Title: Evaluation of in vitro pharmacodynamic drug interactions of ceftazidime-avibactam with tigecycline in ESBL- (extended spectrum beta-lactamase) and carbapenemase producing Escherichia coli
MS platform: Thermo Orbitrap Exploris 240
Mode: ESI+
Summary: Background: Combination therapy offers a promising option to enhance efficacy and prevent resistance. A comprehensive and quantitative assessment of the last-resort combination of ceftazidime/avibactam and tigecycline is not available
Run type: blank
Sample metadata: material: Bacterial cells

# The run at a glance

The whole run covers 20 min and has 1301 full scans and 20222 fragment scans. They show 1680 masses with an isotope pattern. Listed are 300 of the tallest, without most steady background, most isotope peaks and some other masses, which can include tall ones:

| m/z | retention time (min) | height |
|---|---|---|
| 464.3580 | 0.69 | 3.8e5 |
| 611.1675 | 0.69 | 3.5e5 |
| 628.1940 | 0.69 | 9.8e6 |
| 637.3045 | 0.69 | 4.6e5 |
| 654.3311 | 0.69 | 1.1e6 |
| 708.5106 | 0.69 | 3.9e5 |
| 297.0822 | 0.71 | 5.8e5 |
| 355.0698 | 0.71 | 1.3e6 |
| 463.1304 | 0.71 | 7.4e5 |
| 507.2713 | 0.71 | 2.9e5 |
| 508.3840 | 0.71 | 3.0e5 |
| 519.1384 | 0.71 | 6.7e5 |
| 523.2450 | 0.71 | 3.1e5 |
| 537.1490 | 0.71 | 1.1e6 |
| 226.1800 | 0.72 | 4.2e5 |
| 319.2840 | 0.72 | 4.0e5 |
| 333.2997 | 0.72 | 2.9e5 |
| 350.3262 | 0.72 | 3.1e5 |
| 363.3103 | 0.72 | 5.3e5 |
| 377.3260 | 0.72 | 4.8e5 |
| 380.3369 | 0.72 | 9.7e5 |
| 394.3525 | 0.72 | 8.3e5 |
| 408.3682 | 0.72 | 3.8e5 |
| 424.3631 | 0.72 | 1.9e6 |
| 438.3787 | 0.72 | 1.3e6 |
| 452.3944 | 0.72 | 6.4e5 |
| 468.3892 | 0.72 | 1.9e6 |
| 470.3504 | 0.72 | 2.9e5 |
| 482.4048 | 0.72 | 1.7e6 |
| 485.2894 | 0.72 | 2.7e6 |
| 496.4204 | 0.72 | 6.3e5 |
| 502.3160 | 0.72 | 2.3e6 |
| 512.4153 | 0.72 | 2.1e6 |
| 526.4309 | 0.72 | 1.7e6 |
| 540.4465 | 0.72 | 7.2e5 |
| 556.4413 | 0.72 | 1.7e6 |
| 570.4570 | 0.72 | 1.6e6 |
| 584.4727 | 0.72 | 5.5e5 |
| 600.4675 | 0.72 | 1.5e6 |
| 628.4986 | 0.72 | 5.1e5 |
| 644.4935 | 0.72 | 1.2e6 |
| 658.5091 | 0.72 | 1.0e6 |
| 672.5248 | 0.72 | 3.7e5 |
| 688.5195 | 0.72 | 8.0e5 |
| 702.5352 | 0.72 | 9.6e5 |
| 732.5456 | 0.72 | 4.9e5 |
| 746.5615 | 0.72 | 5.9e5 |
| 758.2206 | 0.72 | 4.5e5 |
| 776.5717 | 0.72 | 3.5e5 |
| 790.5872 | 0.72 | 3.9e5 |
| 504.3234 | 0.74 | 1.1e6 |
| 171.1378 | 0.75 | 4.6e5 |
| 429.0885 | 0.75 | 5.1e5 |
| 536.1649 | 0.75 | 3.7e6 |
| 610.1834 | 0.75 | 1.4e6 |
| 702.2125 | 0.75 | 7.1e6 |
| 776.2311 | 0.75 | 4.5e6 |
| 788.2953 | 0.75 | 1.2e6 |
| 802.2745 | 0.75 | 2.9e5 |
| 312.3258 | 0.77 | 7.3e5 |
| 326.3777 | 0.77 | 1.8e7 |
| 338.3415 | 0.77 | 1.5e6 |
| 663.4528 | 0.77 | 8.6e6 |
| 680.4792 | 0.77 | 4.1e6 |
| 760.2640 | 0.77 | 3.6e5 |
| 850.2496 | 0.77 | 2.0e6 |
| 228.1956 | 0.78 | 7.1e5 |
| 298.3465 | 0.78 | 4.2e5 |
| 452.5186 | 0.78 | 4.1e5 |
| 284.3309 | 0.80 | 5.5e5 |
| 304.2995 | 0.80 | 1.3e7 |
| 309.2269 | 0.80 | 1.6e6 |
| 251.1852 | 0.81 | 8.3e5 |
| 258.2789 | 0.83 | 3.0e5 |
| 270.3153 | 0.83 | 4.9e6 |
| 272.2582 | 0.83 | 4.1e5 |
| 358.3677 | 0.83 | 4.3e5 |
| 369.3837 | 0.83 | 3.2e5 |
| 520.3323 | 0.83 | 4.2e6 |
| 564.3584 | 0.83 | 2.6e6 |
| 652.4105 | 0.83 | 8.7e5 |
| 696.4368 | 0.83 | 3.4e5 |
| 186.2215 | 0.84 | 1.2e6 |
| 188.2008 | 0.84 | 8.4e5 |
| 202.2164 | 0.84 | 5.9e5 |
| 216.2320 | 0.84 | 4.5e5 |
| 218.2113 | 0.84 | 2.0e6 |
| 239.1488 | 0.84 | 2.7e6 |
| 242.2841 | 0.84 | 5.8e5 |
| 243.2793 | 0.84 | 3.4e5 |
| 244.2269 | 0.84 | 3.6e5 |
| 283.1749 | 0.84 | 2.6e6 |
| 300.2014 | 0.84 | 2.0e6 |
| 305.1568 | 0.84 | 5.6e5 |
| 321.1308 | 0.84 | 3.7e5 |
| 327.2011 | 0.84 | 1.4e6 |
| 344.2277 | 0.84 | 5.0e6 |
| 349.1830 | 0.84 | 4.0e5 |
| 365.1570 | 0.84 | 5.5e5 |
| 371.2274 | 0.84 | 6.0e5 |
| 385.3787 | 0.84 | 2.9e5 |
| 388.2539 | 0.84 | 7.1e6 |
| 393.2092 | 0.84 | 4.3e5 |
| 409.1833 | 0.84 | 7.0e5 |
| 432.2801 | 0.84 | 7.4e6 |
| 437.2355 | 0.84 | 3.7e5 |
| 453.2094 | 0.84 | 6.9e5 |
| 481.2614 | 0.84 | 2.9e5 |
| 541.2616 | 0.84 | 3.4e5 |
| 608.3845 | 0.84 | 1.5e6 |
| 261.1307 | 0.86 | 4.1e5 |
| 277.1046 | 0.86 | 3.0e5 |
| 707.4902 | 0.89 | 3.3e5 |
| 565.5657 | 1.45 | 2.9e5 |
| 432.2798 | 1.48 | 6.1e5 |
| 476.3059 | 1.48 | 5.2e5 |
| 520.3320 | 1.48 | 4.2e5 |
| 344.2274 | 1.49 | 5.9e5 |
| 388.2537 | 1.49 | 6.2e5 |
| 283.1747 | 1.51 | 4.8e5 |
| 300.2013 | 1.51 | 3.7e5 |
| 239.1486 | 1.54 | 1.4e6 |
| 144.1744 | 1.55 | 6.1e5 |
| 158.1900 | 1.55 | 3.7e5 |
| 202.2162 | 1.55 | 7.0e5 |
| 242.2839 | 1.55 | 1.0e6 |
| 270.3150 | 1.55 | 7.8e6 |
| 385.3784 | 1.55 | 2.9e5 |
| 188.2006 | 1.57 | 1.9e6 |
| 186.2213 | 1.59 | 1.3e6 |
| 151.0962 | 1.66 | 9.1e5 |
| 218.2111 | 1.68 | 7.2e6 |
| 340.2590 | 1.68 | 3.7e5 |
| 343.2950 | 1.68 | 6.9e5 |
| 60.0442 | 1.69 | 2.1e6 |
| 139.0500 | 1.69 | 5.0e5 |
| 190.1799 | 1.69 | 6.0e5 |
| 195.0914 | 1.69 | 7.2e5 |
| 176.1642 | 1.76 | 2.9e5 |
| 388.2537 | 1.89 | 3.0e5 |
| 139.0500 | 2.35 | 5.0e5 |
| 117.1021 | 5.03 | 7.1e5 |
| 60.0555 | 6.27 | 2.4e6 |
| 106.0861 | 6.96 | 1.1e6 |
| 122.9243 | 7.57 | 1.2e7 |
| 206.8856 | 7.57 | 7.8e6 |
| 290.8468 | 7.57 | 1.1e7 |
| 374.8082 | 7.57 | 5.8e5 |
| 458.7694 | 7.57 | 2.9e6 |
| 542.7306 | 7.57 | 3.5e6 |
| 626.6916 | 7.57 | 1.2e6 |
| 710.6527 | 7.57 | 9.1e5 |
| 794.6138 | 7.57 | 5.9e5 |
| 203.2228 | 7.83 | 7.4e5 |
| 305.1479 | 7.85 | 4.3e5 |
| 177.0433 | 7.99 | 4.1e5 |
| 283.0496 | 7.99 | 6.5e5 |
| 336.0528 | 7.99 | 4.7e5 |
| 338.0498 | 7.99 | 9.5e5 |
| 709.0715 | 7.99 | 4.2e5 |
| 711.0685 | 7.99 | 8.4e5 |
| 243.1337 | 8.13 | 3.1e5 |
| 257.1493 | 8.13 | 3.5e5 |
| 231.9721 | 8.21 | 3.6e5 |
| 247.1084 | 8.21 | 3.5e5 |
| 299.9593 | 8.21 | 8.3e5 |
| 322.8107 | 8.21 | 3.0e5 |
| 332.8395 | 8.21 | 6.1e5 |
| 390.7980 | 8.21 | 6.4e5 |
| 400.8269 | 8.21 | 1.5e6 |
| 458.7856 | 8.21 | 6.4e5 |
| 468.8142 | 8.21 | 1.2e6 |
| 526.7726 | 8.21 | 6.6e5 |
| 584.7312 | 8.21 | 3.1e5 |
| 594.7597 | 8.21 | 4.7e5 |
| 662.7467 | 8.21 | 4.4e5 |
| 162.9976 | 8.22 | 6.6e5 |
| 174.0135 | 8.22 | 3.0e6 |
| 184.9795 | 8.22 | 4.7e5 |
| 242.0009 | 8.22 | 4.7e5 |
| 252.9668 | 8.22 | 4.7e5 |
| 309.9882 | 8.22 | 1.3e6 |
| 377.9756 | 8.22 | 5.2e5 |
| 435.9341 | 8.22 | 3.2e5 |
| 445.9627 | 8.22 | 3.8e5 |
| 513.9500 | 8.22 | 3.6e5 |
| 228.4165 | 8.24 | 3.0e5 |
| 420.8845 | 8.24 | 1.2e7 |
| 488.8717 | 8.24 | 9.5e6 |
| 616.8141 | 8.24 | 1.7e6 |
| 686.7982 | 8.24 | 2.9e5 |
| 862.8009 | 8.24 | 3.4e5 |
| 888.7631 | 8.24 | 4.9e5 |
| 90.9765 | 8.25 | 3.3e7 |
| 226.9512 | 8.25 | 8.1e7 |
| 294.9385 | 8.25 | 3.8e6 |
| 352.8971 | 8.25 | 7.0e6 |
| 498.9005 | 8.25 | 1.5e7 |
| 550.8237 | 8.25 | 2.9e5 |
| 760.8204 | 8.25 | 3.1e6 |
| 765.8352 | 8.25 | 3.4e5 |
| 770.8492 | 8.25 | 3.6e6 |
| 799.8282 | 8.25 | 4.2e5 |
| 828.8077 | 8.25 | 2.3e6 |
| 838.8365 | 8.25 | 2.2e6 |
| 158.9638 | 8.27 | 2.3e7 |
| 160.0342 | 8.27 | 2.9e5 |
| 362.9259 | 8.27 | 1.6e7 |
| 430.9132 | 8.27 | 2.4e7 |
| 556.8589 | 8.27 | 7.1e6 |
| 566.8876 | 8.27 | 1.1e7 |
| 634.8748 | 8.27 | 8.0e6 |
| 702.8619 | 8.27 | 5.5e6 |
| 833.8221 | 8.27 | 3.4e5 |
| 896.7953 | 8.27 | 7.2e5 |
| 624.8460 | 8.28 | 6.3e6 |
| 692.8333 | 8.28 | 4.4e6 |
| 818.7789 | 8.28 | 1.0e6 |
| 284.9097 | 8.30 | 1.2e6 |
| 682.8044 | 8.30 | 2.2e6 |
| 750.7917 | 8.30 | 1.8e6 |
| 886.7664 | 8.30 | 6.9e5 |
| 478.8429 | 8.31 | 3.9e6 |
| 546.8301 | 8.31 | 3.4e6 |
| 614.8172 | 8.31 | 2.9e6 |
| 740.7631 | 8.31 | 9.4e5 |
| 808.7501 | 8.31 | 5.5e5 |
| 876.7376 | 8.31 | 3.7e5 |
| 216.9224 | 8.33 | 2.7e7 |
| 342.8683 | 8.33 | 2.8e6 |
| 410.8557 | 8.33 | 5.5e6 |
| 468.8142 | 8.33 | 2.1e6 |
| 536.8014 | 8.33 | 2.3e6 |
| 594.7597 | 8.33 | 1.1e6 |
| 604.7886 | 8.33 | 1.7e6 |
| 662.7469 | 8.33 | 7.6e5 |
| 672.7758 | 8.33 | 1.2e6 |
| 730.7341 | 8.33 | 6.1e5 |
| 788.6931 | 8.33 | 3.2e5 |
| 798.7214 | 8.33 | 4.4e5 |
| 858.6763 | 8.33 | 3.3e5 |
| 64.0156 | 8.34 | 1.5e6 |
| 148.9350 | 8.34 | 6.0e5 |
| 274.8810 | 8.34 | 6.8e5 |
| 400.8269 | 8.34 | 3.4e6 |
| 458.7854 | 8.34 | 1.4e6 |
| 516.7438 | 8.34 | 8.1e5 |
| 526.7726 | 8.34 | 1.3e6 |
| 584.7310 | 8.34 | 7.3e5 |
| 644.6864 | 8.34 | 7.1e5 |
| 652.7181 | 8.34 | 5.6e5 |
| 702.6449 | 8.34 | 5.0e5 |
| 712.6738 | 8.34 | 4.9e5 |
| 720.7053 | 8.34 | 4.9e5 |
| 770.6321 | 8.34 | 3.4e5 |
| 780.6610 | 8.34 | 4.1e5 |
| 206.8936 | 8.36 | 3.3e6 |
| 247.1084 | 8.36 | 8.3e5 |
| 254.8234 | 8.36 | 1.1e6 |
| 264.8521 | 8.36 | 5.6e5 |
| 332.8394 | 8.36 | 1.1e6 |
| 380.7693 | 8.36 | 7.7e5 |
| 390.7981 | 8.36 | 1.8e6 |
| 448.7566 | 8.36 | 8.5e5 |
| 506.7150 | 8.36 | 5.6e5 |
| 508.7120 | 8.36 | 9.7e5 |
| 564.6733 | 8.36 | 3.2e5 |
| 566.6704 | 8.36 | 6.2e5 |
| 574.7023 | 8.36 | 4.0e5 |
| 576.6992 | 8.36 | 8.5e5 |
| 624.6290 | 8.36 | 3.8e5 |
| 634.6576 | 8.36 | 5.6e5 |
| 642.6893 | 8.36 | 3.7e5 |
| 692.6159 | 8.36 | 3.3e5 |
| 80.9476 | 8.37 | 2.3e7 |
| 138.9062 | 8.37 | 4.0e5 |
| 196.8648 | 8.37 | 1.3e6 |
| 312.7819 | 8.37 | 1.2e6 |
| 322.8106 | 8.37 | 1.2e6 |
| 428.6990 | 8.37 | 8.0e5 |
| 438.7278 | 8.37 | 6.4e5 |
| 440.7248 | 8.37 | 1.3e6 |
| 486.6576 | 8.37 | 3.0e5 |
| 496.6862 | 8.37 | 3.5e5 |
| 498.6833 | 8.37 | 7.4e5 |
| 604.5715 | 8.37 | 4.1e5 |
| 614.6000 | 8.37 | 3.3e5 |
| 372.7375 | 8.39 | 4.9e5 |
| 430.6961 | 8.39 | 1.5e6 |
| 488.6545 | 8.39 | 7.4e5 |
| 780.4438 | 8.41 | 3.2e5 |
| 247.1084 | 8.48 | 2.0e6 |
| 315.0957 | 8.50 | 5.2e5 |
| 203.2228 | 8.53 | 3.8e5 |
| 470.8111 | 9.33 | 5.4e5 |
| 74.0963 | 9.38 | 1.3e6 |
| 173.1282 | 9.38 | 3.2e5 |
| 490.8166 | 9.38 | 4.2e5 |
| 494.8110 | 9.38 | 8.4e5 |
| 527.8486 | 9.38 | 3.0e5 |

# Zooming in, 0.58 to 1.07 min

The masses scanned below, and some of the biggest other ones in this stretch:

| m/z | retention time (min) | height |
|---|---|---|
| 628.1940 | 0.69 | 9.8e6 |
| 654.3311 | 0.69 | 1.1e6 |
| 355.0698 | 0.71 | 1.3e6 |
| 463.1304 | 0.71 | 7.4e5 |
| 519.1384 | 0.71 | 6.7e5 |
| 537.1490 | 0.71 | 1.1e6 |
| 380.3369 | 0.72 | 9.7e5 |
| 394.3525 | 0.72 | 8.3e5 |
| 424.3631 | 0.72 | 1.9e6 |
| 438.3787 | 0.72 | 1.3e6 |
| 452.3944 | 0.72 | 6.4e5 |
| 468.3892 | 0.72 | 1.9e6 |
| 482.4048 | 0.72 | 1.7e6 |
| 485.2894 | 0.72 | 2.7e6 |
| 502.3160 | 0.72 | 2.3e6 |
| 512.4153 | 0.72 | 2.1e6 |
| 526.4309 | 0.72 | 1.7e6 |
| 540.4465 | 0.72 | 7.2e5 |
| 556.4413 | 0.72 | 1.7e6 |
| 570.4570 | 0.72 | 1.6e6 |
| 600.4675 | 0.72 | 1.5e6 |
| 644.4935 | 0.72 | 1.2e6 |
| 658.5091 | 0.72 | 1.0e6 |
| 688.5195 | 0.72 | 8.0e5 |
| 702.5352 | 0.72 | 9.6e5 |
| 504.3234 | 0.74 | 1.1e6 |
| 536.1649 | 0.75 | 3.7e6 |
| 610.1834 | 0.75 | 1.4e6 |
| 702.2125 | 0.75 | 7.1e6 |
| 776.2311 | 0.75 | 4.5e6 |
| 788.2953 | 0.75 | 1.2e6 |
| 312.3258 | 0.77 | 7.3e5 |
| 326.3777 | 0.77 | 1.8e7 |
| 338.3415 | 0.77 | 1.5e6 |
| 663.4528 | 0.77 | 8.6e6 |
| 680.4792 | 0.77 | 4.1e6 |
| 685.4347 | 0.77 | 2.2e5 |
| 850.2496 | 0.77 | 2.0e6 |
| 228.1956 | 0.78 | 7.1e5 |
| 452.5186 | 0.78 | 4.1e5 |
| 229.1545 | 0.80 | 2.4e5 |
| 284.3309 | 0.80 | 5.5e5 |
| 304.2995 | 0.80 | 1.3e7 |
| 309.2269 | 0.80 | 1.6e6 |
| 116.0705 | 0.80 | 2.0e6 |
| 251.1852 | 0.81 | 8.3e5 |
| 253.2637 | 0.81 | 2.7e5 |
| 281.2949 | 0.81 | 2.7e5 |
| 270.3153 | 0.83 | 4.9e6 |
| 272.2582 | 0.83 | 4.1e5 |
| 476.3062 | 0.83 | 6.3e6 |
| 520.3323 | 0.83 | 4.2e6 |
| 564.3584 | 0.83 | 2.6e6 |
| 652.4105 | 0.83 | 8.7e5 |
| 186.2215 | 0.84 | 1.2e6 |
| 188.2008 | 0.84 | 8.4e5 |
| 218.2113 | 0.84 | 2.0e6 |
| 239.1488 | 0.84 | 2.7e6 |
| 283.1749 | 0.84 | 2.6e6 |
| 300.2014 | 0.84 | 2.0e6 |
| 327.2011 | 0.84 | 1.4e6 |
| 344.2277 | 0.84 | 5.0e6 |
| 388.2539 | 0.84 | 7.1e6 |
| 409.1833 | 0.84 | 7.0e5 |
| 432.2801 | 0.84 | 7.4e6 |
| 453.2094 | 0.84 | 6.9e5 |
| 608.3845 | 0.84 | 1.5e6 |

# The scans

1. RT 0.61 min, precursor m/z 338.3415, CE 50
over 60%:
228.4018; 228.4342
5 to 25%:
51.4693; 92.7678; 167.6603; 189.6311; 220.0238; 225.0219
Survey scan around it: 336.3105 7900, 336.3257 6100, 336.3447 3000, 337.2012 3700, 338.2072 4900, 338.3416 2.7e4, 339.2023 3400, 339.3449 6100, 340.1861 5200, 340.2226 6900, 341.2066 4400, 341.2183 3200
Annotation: Ion formula C22H44NO+; adduct and structure open. A better scan would help confirm this. Some main peaks are unassigned, so the spectrum may be mixed.

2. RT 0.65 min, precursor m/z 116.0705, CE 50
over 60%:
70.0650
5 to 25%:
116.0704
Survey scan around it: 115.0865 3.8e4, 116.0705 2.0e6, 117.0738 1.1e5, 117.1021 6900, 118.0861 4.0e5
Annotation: Tentatively Proline, O=C(O)C1CCCN1 or a related isomer (C5H9NO2, [M+H]+). Class: Carboxylic acids and derivatives.
Assigned peaks: 116.0704 = C5H10NO2+ (precursor); 70.0650 = C4H8N+ (CH2O2 lost)
Candidates for C5H9NO2 [M+H]+, with the chance of each: Proline, O=C(O)C1CCCN1, p=0.45; not listed, p=0.55

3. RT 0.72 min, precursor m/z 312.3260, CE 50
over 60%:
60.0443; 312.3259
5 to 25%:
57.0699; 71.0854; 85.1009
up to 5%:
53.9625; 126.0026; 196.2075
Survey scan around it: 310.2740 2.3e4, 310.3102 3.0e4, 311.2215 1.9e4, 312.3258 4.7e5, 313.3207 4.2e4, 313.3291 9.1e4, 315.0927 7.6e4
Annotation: Tentatively N-octadecylacetamide, CCCCCCCCCCCCCCCCCCNC(C)=O or a related isomer (C20H41NO, [M+H]+).
Assigned peaks: 312.3259 = C20H42NO+ (precursor); 85.1009 = C6H13+; 71.0854 = C5H11+; 60.0443 = C2H6NO+; 57.0699 = C4H9+

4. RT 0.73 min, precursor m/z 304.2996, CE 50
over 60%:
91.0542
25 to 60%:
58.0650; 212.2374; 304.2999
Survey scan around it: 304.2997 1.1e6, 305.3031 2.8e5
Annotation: Benzododecinium, CCCCCCCCCCCC[N+](C)(C)Cc1ccccc1 or a close isomer (C21H38N, [M]+). Class: Benzene and substituted derivatives.
Assigned peaks: 304.2999 = C21H38N+ (precursor); 212.2374 = C14H30N+ (C7H8 lost); 91.0542 = C7H7+; 58.0650 = C3H8N+

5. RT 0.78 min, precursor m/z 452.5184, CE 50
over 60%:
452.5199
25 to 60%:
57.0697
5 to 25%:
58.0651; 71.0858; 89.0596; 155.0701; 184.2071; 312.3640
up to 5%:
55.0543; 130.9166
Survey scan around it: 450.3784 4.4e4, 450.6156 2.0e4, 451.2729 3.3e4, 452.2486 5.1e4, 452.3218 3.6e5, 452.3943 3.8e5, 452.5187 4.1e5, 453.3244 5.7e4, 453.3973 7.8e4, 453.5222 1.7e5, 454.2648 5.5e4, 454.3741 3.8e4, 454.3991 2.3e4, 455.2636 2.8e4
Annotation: Tentatively tris-decyl(methyl)azanium, CCCCCCCCCC[N+](C)(CCCCCCCCCC)CCCCCCCCCC or a related isomer (C31H66N, [M]+). The spectrum may be mixed.

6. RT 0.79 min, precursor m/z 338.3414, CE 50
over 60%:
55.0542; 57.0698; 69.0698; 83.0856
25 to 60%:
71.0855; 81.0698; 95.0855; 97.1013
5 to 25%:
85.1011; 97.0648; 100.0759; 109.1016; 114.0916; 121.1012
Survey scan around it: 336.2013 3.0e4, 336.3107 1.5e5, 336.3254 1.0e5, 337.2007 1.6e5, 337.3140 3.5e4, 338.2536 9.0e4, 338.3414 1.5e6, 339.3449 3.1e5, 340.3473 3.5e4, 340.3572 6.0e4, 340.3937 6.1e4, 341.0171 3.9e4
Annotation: Likely formula C22H43NO ([M+H]+, ion C22H44NO+). Class: Fatty Acyls.
Assigned peaks: 121.1012 = C9H13+; 114.0916 = C6H12NO+; 109.1016 = C8H13+; 100.0759 = C5H10NO+; 97.1013 = C7H13+; 97.0648 = C6H9O+; 95.0855 = C7H11+; 85.1011 = C6H13+; 83.0856 = C6H11+; 81.0698 = C6H9+; 71.0855 = C5H11+; 69.0698 = C5H9+; 57.0698 = C4H9+; 55.0542 = C4H7+

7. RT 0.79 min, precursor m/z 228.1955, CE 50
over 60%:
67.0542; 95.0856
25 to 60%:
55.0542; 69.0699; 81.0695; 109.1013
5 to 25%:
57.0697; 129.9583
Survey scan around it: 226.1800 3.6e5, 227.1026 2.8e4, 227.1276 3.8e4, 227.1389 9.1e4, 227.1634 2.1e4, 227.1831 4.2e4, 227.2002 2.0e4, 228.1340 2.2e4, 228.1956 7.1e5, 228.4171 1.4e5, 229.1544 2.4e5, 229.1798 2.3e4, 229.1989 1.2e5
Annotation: Ion formula C13H26NO2+; adduct and structure open.
Assigned peaks: 109.1013 = C8H13+; 95.0856 = C7H11+; 81.0695 = C6H9+; 69.0699 = C5H9+; 67.0542 = C5H7+; 57.0697 = C4H9+; 55.0542 = C4H7+

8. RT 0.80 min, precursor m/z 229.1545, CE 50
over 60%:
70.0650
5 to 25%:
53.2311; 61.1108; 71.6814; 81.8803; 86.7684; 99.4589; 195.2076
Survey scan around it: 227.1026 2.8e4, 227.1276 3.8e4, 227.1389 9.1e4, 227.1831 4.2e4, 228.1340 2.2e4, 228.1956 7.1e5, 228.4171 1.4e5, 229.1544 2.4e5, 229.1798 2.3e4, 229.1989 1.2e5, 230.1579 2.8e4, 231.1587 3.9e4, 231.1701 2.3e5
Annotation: Tentative composition C11H21N2O3+.
Assigned peaks: 70.0650 = C4H8N+

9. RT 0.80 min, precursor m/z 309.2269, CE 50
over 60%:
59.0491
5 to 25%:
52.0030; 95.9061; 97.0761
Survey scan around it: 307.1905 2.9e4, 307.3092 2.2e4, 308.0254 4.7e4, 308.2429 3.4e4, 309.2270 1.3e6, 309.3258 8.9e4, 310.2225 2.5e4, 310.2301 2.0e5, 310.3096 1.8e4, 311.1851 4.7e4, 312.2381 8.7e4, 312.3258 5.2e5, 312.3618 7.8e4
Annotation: Ion formula C15H33O6+; adduct and structure open.
Assigned peaks: 59.0491 = C3H7O+
Candidates for C15H32O6 [M+H]+, with the chance of each: PPG (5), CC(O)COC(C)COC(C)COC(C)COC(C)CO, p=0.30; not listed, p=0.70

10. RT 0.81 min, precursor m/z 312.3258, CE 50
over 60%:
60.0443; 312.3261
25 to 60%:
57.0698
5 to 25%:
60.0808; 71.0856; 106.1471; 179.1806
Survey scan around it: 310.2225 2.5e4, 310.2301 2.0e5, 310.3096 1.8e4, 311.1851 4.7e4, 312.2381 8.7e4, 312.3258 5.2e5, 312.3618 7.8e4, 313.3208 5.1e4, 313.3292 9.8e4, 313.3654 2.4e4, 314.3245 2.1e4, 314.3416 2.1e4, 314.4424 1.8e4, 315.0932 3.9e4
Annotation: Likely formula C20H41NO ([M+H]+, ion C20H42NO+).
Assigned peaks: 312.3261 = C20H42NO+ (precursor); 71.0856 = C5H11+; 60.0808 = C3H10N+; 60.0443 = C2H6NO+; 57.0698 = C4H9+
Candidates for C20H41NO [M+H]+, with the chance of each: N-octadecylacetamide, CCCCCCCCCCCCCCCCCCNC(C)=O, p=0.46; not listed, p=0.54

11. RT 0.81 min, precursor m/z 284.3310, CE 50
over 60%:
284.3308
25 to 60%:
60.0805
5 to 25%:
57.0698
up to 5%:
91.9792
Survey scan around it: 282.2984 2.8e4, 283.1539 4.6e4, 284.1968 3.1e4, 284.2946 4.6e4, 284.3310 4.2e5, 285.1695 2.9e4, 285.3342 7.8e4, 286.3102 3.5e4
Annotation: Likely formula C19H42N ([M]+, ion C19H42N+). Class: Organonitrogen compounds.
Assigned peaks: 284.3308 = C19H42N+ (precursor); 60.0805 = C3H10N+; 57.0698 = C4H9+
Candidates for C19H42N [M]+, with the chance of each: cetrimonium, CCCCCCCCCCCCCCCC[N+](C)(C)C, p=0.17; not listed, p=0.83

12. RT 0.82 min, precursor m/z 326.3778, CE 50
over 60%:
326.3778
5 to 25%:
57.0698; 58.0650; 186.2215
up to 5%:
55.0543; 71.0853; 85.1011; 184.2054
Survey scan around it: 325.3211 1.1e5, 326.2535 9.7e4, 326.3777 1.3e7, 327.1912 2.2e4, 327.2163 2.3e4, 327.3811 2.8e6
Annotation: Ion formula C22H48N+; adduct and structure open. Class: Organonitrogen compounds.
Assigned peaks: 326.3778 = C22H48N+ (precursor); 186.2215 = C12H28N+; 184.2054 = C12H26N+; 85.1011 = C6H13+; 71.0853 = C5H11+; 58.0650 = C3H8N+; 57.0698 = C4H9+

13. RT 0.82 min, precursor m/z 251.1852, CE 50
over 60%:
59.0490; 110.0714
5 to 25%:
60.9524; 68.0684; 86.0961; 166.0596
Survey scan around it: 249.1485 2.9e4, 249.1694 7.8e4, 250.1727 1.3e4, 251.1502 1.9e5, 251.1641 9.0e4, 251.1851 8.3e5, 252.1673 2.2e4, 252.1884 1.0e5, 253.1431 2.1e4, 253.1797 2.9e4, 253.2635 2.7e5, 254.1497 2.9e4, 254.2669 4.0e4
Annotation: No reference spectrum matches. Formula: undetermined.

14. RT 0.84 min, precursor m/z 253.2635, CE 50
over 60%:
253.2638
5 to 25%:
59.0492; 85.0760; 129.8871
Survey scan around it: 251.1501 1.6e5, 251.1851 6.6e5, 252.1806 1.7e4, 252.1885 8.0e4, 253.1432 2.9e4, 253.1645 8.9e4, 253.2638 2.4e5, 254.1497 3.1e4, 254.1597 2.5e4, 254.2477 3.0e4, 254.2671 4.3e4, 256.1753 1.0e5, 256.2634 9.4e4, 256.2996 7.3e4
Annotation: Tentative composition C16H33N2+.

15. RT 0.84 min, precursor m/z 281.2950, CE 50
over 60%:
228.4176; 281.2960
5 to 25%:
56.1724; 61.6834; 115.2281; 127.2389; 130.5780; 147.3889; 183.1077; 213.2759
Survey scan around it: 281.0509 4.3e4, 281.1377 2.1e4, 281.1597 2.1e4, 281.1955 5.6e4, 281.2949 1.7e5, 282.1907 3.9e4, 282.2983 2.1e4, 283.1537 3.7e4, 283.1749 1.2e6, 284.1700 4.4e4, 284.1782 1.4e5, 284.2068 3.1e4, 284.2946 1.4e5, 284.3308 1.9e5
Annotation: Tentative composition C18H37N2+. Possibly formed in the source. Some main peaks are unassigned, so the spectrum may be mixed.

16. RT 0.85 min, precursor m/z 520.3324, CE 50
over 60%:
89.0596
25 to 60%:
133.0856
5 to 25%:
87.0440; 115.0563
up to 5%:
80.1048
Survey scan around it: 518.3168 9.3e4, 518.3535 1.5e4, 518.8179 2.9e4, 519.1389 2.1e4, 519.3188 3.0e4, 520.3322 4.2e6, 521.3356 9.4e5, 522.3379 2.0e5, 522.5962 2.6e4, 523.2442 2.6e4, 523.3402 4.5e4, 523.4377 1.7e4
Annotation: Tentatively undecaethylene glycol, OCCOCCOCCOCCOCCOCCOCCOCCOCCOCCOCCO (C22H46O12, [M+NH4]+). Class: Organooxygen compounds.
Assigned peaks: 133.0856 = C6H13O3+; 89.0596 = C4H9O2+; 87.0440 = C4H7O2+
Candidates for C22H46O12 [M+NH4]+, with the chance of each: undecaethylene glycol, OCCOCCOCCOCCOCCOCCOCCOCCOCCOCCOCCO, p=0.57; not listed, p=0.43

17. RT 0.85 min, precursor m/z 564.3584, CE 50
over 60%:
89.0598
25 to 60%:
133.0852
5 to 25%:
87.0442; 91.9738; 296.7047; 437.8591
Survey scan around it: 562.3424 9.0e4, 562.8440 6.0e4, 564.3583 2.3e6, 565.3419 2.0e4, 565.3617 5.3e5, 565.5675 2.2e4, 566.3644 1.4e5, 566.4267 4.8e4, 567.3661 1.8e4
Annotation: [M+NH4]+ of C24H50O13: dodecaethylene glycol, OCCOCCOCCOCCOCCOCCOCCOCCOCCOCCOCCOCCO. Class: Organooxygen compounds.
Assigned peaks: 133.0852 = C6H13O3+ (piece *CCOCCOCCO); 89.0598 = C4H9O2+ (piece *CCOCCO); 87.0442 = C4H7O2+
Candidates for C24H50O13 [M+NH4]+, with the chance of each: dodecaethylene glycol, OCCOCCOCCOCCOCCOCCOCCOCCOCCOCCOCCOCCO, p=0.94; not listed, p=0.06

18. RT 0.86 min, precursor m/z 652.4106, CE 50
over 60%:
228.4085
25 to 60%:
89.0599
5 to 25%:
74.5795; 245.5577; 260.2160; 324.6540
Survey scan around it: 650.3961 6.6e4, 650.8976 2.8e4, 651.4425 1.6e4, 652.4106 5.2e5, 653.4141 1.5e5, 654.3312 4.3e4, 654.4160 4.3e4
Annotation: Tentative composition C28H62NO15+. Some main peaks are unassigned, so the spectrum may be mixed.

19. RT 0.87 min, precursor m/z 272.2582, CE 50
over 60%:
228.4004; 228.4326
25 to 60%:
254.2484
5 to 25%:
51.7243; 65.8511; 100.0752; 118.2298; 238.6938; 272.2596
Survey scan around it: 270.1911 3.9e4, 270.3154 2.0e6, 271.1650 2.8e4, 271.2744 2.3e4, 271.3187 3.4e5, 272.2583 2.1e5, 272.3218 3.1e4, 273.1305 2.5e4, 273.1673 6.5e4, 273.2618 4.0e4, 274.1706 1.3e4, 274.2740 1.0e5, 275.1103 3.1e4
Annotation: Ion formula C16H34NO2+; adduct and structure open. A better scan would help confirm this. Some main peaks are unassigned, so the spectrum may be mixed.

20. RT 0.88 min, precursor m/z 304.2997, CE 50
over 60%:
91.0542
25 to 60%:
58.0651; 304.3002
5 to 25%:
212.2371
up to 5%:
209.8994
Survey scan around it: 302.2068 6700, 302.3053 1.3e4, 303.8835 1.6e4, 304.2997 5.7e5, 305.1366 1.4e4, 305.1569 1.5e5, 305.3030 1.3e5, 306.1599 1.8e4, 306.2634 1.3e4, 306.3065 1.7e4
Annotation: Benzododecinium, CCCCCCCCCCCC[N+](C)(C)Cc1ccccc1 or a close isomer (C21H38N, [M]+). Class: Benzene and substituted derivatives.
Assigned peaks: 304.3002 = C21H38N+ (precursor); 212.2371 = C14H30N+ (C7H8 lost); 91.0542 = C7H7+; 58.0651 = C3H8N+

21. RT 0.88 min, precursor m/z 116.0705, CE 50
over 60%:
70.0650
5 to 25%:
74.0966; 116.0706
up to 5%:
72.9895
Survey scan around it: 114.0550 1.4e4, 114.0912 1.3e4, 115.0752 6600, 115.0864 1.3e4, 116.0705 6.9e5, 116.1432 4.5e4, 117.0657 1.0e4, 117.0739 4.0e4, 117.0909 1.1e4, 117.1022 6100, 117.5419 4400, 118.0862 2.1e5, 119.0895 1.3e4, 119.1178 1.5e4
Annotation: Likely formula C5H9NO2 ([M+H]+, ion C5H10NO2+).
Assigned peaks: 116.0706 = C5H10NO2+ (precursor); 70.0650 = C4H8N+ (CH2O2 lost)
Candidates for C5H9NO2 [M+H]+, with the chance of each: Proline, O=C(O)C1CCCN1, p=0.26; not listed, p=0.74

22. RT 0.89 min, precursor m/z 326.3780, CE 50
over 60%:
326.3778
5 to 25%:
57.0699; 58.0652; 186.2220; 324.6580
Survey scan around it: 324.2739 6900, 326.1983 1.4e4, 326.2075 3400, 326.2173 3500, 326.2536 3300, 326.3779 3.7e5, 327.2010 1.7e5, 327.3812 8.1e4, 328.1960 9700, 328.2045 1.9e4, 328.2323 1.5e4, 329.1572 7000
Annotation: Likely Didecyl-dimethylammonium, CCCCCCCCCC[N+](C)(C)CCCCCCCCCC or a close isomer (C22H48N, [M]+). Class: Organonitrogen compounds.
Assigned peaks: 326.3778 = C22H48N+ (precursor); 186.2220 = C12H28N+; 58.0652 = C3H8N+; 57.0699 = C4H9+

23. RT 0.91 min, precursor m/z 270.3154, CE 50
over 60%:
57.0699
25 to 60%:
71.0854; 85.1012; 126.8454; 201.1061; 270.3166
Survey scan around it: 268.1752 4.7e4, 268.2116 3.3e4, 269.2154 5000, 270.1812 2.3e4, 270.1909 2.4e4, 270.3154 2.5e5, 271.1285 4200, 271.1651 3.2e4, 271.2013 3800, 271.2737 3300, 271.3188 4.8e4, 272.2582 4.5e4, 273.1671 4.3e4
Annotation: Ion formula C18H40N+; adduct and structure open. Class: Organonitrogen compounds.
Assigned peaks: 270.3166 = C18H40N+ (precursor); 85.1012 = C6H13+; 71.0854 = C5H11+; 57.0699 = C4H9+

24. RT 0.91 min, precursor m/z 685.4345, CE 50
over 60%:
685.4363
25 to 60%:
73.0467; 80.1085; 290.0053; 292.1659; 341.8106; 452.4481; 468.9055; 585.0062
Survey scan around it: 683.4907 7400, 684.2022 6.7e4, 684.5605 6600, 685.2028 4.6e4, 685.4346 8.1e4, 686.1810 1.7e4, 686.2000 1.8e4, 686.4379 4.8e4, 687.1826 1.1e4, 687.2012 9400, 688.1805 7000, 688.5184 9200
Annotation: Ion formula C42H63NaO4P+; adduct and structure open. This ion alone may not settle the call. Some main peaks are unassigned, so the spectrum may be mixed.

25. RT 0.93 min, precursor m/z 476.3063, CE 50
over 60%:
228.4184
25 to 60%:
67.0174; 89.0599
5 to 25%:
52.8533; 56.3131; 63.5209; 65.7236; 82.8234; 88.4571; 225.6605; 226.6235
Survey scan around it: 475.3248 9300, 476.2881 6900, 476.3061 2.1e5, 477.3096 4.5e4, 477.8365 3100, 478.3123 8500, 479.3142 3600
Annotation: Ion formula C20H46NO11+; adduct and structure open. A better scan would help confirm this. Some main peaks are unassigned, so the spectrum may be mixed.

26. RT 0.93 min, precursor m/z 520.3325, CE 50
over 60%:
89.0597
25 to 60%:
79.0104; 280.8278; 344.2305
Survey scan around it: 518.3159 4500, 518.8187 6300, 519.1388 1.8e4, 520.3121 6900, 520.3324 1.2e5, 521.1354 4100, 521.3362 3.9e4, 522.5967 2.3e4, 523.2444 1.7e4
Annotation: Tentatively undecaethylene glycol, OCCOCCOCCOCCOCCOCCOCCOCCOCCOCCOCCO (C22H46O12, [M+NH4]+).

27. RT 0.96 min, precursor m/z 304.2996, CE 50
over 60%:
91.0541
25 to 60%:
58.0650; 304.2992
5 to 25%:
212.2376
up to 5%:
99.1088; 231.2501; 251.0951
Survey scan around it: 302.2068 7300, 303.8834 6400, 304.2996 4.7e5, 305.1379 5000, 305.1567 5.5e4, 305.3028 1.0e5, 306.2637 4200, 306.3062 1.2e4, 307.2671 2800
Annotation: Ion formula C21H38N+; adduct and structure open. Class: Benzene and substituted derivatives.
Assigned peaks: 304.2992 = C21H38N+ (precursor); 212.2376 = C14H30N+ (C7H8 lost); 91.0541 = C7H7+; 58.0650 = C3H8N+

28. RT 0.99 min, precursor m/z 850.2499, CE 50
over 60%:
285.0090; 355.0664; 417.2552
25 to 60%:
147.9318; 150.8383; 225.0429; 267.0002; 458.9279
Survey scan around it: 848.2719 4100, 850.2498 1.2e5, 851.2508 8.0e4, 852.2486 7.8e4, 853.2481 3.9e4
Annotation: Reads as siloxane background ion. A better scan would help confirm this.

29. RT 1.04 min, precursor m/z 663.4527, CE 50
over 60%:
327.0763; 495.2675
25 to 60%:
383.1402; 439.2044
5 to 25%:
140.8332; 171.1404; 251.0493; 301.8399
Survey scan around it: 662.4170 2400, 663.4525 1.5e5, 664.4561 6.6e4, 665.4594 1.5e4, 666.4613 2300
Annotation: Appears at about the same time as scan 24, and together they fit one molecule, C42H63O4P, as [M+Na]+ there and [M+H]+ here. Likely Tris(2,4-di-tert-butylphenyl)phosphate, CC(C)(C)c1ccc(OP(=O)(Oc2ccc(C(C)(C)C)cc2C(C)(C)C)Oc2ccc(C(C)(C)C)cc2C(C)(C)C)c(C(C)(C)C)c1 or a close isomer (C42H63O4P, [M+H]+).
Assigned peaks: 495.2675 = C30H40O4P+; 439.2044 = C26H32O4P+; 383.1402 = C22H24O4P+
Candidates for C42H63O4P [M+H]+, with the chance of each: Tris(2,4-di-tert-butylphenyl)phosphate, CC(C)(C)c1ccc(OP(=O)(Oc2ccc(C(C)(C)C)cc2C(C)(C)C)Oc2ccc(C(C)(C)C)cc2C(C)(C)C)c(C(C)(C)C)c1, p=0.39; tris(3,5-ditert-butylphenyl) phosphate, CC(C)(C)c1cc(OP(=O)(Oc2cc(C(C)(C)C)cc(C(C)(C)C)c2)Oc2cc(C(C)(C)C)cc(C(C)(C)C)c2)cc(C(C)(C)C)c1, p=0.03; not listed, p=0.58

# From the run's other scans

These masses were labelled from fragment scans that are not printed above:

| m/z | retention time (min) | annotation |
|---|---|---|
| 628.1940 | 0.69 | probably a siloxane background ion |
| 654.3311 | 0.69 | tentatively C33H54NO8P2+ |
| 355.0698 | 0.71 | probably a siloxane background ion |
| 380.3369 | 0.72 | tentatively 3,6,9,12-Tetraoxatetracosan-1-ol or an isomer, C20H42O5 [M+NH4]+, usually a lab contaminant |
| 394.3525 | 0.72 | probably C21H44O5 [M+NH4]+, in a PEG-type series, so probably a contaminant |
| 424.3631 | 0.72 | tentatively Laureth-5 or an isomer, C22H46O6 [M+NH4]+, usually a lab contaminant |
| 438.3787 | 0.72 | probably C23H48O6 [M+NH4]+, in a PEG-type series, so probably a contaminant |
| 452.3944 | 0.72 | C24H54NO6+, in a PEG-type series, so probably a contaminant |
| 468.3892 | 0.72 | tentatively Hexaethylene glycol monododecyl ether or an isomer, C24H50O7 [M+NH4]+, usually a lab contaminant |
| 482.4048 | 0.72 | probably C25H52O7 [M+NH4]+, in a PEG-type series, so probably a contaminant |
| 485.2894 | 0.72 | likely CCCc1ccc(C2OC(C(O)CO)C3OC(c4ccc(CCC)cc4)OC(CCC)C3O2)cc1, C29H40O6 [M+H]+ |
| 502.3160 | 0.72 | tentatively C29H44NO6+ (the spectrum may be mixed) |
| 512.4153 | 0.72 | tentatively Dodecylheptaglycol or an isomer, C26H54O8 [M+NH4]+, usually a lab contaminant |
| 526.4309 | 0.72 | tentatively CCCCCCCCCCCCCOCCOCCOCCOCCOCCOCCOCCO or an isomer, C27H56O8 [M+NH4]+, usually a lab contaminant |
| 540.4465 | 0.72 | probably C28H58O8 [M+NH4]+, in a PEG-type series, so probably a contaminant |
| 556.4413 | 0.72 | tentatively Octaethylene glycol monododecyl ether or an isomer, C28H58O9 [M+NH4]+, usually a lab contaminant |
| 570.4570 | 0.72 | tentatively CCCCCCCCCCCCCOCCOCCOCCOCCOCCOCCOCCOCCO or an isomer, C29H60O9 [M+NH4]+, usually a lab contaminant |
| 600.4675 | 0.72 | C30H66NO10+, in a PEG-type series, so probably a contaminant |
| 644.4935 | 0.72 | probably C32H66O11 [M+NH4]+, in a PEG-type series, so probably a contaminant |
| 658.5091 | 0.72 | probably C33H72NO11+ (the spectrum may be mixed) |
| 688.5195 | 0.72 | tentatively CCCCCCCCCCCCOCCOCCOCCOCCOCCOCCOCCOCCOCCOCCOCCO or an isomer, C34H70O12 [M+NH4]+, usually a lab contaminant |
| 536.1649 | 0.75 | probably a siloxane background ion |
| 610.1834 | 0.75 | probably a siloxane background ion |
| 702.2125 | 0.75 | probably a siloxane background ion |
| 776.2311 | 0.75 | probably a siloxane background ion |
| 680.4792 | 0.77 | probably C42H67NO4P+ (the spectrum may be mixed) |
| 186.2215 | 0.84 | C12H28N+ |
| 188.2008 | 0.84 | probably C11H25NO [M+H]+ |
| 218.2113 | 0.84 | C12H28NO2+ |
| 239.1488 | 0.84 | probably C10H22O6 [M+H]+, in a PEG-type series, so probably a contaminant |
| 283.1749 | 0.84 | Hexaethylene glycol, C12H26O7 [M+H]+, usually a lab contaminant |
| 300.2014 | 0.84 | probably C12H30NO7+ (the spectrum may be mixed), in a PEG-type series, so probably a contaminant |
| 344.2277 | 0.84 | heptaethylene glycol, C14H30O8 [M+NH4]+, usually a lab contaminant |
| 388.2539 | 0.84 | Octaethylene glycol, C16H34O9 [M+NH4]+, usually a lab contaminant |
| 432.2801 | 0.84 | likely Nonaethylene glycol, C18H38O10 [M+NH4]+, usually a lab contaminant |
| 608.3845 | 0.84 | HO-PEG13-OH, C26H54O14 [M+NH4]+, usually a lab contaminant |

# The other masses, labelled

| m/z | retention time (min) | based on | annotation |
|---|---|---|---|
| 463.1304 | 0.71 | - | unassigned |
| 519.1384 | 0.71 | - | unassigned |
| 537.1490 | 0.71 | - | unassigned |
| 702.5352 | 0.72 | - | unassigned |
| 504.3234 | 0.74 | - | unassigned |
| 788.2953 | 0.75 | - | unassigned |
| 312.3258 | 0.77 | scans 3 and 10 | tentatively N-octadecylacetamide or an isomer, C20H41NO [M+H]+ |
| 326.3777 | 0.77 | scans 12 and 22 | likely Didecyl-dimethylammonium or an isomer, C22H48N [M]+, usually a lab contaminant |
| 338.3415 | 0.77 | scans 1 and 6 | probably C22H43NO [M+H]+ |
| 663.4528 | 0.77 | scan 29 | likely Tris(2,4-di-tert-butylphenyl)phosphate or an isomer, C42H63O4P [M+H]+, usually a lab contaminant |
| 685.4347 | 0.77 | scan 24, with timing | probably [M+Na]+ of the molecule that gives 663.4528 (likely Tris(2,4-di-tert-butylphenyl)phosphate or an isomer), usually a lab contaminant |
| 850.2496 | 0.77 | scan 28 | probably a siloxane background ion |
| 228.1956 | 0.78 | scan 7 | C13H26NO2+ |
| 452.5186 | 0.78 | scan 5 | tentatively tris-decyl(methyl)azanium or an isomer, C31H66N [M]+ (the spectrum may be mixed), usually a lab contaminant |
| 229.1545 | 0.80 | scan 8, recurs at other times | tentatively C11H21N2O3+ (perhaps background, or a peak's tail) |
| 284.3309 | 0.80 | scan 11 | probably C19H42N [M]+ |
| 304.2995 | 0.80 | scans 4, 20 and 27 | Benzododecinium or an isomer, C21H38N [M]+, usually a lab contaminant |
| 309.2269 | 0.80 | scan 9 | C15H33O6+ |
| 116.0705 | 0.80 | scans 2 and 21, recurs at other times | tentatively Proline or an isomer, C5H9NO2 [M+H]+ (perhaps background, or a peak's tail) |
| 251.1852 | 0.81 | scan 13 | unassigned |
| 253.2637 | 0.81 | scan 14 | tentatively C16H33N2+ |
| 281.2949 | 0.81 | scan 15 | tentatively C18H37N2+ (the spectrum may be mixed) |
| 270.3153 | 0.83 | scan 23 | C18H40N+ |
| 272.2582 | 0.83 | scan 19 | probably C16H34NO2+ (the spectrum may be mixed) |
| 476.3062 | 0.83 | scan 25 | probably C20H46NO11+ (the spectrum may be mixed) |
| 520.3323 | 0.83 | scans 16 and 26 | tentatively undecaethylene glycol, C22H46O12 [M+NH4]+, usually a lab contaminant |
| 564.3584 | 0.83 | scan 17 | dodecaethylene glycol, C24H50O13 [M+NH4]+, usually a lab contaminant |
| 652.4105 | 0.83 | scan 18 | tentatively C28H62NO15+ (the spectrum may be mixed), in a PEG-type series, so probably a contaminant |
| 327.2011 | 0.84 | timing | probably [M+H]+ of the molecule that gives 344.2277 (heptaethylene glycol), usually a lab contaminant |
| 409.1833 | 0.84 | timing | probably [M+K]+ of the molecule that gives 388.2539 (Octaethylene glycol), usually a lab contaminant |
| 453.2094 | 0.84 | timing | probably [M+K]+ of the molecule that gives 432.2801 (likely Nonaethylene glycol), usually a lab contaminant |

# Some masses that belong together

- At 0.77 min, 2 masses probably come from one molecule, likely Tris(2,4-di-tert-butylphenyl)phosphate or an isomer (C42H63O4P), usually a lab contaminant: 663.4528 [M+H]+ and 685.4347 [M+Na]+.
- At 0.84 min, 2 masses probably come from one molecule, likely Nonaethylene glycol (C18H38O10), usually a lab contaminant: 432.2801 [M+NH4]+ and 453.2094 [M+K]+.
- At 0.84 min, 2 masses probably come from one molecule, Octaethylene glycol (C16H34O9), usually a lab contaminant: 388.2539 [M+NH4]+ and 409.1833 [M+K]+.
- At 0.84 min, 2 masses probably come from one molecule, heptaethylene glycol (C14H30O8), usually a lab contaminant: 344.2277 [M+NH4]+ and 327.2011 [M+H]+.